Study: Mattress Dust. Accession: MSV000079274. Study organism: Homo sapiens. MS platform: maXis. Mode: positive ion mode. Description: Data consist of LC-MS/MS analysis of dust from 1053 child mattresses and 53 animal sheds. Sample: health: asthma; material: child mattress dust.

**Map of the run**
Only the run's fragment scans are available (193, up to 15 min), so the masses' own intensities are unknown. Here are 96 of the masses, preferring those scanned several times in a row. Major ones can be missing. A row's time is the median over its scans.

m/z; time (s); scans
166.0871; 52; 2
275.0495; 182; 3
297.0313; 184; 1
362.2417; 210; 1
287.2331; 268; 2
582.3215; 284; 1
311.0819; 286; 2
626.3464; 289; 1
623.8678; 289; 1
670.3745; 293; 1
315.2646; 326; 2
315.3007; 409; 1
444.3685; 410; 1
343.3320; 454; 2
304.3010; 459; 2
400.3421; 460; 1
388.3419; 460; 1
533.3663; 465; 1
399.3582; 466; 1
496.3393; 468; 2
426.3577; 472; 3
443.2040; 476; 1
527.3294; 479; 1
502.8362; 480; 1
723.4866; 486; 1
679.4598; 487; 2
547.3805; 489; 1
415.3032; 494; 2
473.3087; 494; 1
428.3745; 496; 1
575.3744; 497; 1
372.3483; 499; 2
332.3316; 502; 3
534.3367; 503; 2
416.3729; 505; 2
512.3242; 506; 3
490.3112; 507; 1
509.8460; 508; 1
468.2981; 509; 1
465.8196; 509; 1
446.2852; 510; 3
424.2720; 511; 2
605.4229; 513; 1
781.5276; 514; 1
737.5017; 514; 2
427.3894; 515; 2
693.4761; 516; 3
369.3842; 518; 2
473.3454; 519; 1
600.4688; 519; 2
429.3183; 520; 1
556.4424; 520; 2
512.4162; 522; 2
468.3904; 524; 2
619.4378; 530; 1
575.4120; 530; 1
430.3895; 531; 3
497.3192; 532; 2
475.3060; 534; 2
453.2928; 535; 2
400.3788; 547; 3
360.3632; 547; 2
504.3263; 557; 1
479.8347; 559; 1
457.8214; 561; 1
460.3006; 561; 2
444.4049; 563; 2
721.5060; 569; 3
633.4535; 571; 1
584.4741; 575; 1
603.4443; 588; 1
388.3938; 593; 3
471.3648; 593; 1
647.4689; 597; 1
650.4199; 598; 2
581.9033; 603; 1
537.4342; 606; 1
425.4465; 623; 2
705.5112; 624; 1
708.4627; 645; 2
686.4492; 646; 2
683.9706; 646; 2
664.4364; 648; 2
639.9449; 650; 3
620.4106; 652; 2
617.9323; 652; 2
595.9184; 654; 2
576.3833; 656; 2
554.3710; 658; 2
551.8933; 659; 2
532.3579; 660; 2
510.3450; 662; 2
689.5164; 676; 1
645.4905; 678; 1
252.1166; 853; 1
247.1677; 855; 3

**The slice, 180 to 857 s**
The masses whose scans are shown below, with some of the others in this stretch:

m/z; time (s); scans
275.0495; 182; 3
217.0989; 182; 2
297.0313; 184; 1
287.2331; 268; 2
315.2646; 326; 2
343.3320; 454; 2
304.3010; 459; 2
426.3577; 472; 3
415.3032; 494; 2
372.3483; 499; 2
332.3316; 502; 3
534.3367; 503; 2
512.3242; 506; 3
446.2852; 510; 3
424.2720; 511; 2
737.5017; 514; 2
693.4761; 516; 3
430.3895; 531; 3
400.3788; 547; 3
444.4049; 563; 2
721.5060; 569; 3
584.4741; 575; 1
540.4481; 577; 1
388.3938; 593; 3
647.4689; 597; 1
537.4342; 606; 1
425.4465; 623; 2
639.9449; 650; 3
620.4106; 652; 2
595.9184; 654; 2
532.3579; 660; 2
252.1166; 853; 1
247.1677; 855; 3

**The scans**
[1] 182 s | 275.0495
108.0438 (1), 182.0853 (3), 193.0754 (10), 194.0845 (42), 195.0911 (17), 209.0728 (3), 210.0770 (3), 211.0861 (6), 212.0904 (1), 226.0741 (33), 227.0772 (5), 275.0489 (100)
Neutral formula C13H10N2O3S ([M+H]+); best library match Ensulizole, SMILES O=S(=O)(O)c1ccc2[nH]c(-c3ccccc3)nc2c1.
Peaks:
108.0438 C6H6NO+
193.0754 C13H9N2+ (*c1ccc2[nH]c(-c3ccccc3)nc2c1)
195.0911 C13H11N2+ (*c1ccc2[nH]c(-c3ccccc3)nc2c1)
211.0861 C13H11N2O+ (loss of O2S)
275.0489 C13H11N2O3S+ precursor

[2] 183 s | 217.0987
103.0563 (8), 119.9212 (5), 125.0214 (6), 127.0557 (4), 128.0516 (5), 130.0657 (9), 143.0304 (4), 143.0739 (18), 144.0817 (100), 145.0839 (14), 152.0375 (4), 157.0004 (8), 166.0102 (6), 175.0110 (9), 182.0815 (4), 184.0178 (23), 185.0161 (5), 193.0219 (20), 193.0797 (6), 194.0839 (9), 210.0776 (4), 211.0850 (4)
Tentative composition C12H13N2O2+. (p = 0.70).
Peaks:
130.0657 C9H8N+ (loss of C3H5NO2)
144.0817 C10H10N+ (loss of C2H3NO2)

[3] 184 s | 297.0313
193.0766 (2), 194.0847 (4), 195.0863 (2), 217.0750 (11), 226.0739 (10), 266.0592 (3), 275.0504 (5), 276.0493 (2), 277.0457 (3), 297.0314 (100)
Appears at about the same time as scan 1, and the two masses fit one molecule, C13H10N2O3S, as [M+H]+ there and [M+Na]+ here. Likely Ensulizole, O=S(=O)(O)c1ccc2nc(-c3ccccc3)[nH]c2c1 (C13H10N2O3S, [M+Na]+). (p = 0.84).
Chance of each structure for C13H10N2O3S [M+Na]+:
Ensulizole, O=S(=O)(O)c1ccc2nc(-c3ccccc3)[nH]c2c1, p=0.84
none of these, p=0.16
Peaks:
193.0766 C13H9N2+ (*c1ccc2nc(-c3ccccc3)[nH]c2c1)
217.0750 C13H10N2Na+ (loss of SO3)
297.0314 C13H10N2NaO3S+ precursor

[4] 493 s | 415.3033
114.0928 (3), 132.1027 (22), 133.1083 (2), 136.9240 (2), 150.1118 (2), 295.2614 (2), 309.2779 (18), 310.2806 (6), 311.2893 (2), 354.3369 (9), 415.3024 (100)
Small ions: 150.1118 C6H16NO3+, 114.0928 C6H12NO+.

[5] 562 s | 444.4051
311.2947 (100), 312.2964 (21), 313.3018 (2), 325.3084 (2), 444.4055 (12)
Tentative composition C26H54NO4+. (p = 0.68).
Chance of each structure for C26H54NO4 [M]+:
CCCCCCCCCCCCCCCCCC(=O)OCC[N+](C)(C)CCOCCO (in silico), p=0.11
none of these, p=0.89
Peaks:
311.2947 C20H39O2+
444.4055 C26H54NO4+ precursor

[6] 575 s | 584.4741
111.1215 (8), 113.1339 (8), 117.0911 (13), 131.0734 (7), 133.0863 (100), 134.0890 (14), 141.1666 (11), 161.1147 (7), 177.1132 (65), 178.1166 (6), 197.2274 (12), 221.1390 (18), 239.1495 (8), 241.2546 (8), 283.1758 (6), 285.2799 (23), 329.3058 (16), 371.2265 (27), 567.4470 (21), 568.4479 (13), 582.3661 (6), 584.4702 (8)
[M+NH4]+ of C30H62O9; a weak lead is CCCCCCCCCCCCCCOCCOCCOCCOCCOCCOCCOCCOCCO or something close to it. (p = 0.52).
Peaks:
113.1339 C8H17+
117.0911 C6H13O2+
177.1132 C8H17O4+
197.2274 C14H29+
221.1390 C10H21O5+
239.1495 C10H23O6+
241.2546 C16H33O+
283.1758 C12H27O7+
285.2799 C18H37O2+
371.2265 C16H35O9+
567.4470 C30H63O9+ (loss of NH3)
568.4479 C29H62NO9+ (loss of CH4)
584.4702 C30H66NO9+ precursor

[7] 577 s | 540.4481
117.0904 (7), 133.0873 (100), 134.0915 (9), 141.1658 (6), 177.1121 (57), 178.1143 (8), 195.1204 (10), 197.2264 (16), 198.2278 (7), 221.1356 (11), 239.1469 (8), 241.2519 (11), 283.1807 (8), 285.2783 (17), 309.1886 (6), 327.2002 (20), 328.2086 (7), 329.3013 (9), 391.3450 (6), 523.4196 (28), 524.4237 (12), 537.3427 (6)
Likely formula C28H58O8 ([M+NH4]+, ion C28H62NO8+). (p = 0.85). Class: Organooxygen compounds. A better scan would help confirm this.
Chance of each structure for C28H58O8 [M+NH4]+:
CCCCCCCCCCCCCCOCCOCCOCCOCCOCCOCCOCCO, p=0.36
none of these, p=0.64
Peaks:
117.0904 C6H13O2+
195.1204 C8H19O5+
197.2264 C14H29+
239.1469 C10H23O6+
241.2519 C16H33O+
285.2783 C18H37O2+
327.2002 C14H31O8+
523.4196 C28H59O8+ (loss of NH3)

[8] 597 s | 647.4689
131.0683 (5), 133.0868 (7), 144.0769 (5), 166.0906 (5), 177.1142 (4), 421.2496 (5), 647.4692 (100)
Likely formula C33H68O10 ([M+Na]+, ion C33H68NaO10+). A better scan would help confirm this. (p = 0.72).
Chance of each structure for C33H68O10 [M+Na]+:
CCCCCCCCCCCCCCCOCCOCCOCCOCCOCCOCCOCCOCCOCCO, p=0.17
CCCCCCCCCCCCOCC(C)OCC(C)OCC(C)OCCOCCOCCOCCOCCOCCO, p=0.07
CCCCCCCCCCCCCOCCOCCOCCOCCOCCOCCOCCOCCOCCOCC, p=0.06
none of these, p=0.70
Peaks:
131.0683 C6H11O3+
647.4692 C33H68NaO10+ precursor

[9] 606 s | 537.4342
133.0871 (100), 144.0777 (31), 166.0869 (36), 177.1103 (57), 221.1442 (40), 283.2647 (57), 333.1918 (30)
Likely formula C29H60O8 ([M+H]+, ion C29H61O8+). (p = 0.71).
Chance of each structure for C29H60O8 [M+H]+:
CCCCCCCCCCCCCCCOCCOCCOCCOCCOCCOCCOCCO, p=0.44
CCCCCCCCCCCCCOCC(C)OCC(C)OCCOCCOCCOCCOCCO, p=0.04
none of these, p=0.52
Peaks:
283.2647 C18H35O2+

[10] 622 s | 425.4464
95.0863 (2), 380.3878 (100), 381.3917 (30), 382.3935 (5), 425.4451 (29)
[M+H]+ of C27H56N2O; a weak lead is N-[3-(dimethylamino)propyl]docosanamide, CCCCCCCCCCCCCCCCCCCCCC(=O)NCCCN(C)C or something close to it. (p = 0.62). Class: Fatty Acyls.
Peaks:
380.3878 C25H50NO+ (loss of C2H7N)
425.4451 C27H57N2O+ precursor

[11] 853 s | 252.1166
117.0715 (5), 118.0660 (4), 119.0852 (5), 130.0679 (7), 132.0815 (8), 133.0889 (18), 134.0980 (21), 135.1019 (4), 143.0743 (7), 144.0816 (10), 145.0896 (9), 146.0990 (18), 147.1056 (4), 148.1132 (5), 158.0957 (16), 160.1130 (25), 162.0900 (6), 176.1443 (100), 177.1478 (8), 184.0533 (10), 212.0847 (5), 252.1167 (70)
Tentative formulas, best first: C12H18N3OS+ 0.43. Precursor loses C5H8 to 184.0533.

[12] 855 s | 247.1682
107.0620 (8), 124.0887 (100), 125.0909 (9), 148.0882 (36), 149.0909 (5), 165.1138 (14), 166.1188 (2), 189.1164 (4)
Tentative composition C12H19N6+. (p = 0.74).
Peaks:
107.0620 C6H7N2+
124.0887 C6H10N3+
148.0882 C8H10N3+ (loss of C4H9N3)
165.1138 C8H13N4+ (loss of C4H6N2)

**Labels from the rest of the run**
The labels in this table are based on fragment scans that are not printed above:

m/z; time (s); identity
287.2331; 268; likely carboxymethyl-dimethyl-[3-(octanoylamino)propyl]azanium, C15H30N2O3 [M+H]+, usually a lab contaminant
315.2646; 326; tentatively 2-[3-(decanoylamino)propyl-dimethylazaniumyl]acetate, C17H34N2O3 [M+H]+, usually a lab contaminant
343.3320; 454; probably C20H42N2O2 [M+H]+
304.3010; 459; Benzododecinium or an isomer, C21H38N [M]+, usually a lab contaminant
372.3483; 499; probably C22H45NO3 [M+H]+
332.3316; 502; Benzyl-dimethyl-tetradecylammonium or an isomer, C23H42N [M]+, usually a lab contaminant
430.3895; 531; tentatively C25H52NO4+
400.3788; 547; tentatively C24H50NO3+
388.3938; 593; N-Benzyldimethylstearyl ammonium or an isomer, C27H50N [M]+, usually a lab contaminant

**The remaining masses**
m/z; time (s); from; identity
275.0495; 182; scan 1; putatively Ensulizole, C13H10N2O3S [M+H]+, usually a lab contaminant
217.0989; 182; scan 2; tentatively C12H13N2O2+
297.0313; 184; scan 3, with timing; probably [M+Na]+ of the molecule that gives 275.0495 (putatively Ensulizole), usually a lab contaminant
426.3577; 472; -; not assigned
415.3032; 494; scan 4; not assigned
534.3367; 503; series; likely a PEG-type polymer or detergent, in a series with steps of C2H4O
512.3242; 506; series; likely a PEG-type polymer or detergent, in a series with steps of C2H4O
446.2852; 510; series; likely a PEG-type polymer or detergent, in a series with steps of C2H4O
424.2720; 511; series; likely a PEG-type polymer or detergent, in a series with steps of C2H4O
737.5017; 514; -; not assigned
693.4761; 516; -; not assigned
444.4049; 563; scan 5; tentatively C26H54NO4+
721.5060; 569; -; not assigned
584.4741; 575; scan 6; tentatively CCCCCCCCCCCCCCOCCOCCOCCOCCOCCOCCOCCOCCO or an isomer, C30H62O9 [M+NH4]+, usually a lab contaminant
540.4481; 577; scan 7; probably C28H58O8 [M+NH4]+
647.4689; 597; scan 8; probably C33H68O10 [M+Na]+
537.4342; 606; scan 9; probably C29H60O8 [M+H]+
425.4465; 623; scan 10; tentatively N-[3-(dimethylamino)propyl]docosanamide or an isomer, C27H56N2O [M+H]+, usually a lab contaminant
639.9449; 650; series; likely a PEG-type polymer or detergent, in a series with steps of C2H4O
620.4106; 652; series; likely a PEG-type polymer or detergent, in a series with steps of C2H4O
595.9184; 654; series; likely a PEG-type polymer or detergent, in a series with steps of C2H4O
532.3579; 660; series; likely a PEG-type polymer or detergent, in a series with steps of C2H4O
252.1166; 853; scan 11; not assigned
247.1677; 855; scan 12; tentatively C12H19N6+

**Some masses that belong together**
- At 182 s, 2 masses probably come from one molecule, putatively Ensulizole (C13H10N2O3S), usually a lab contaminant: 275.0495 [M+H]+ and 297.0313 [M+Na]+.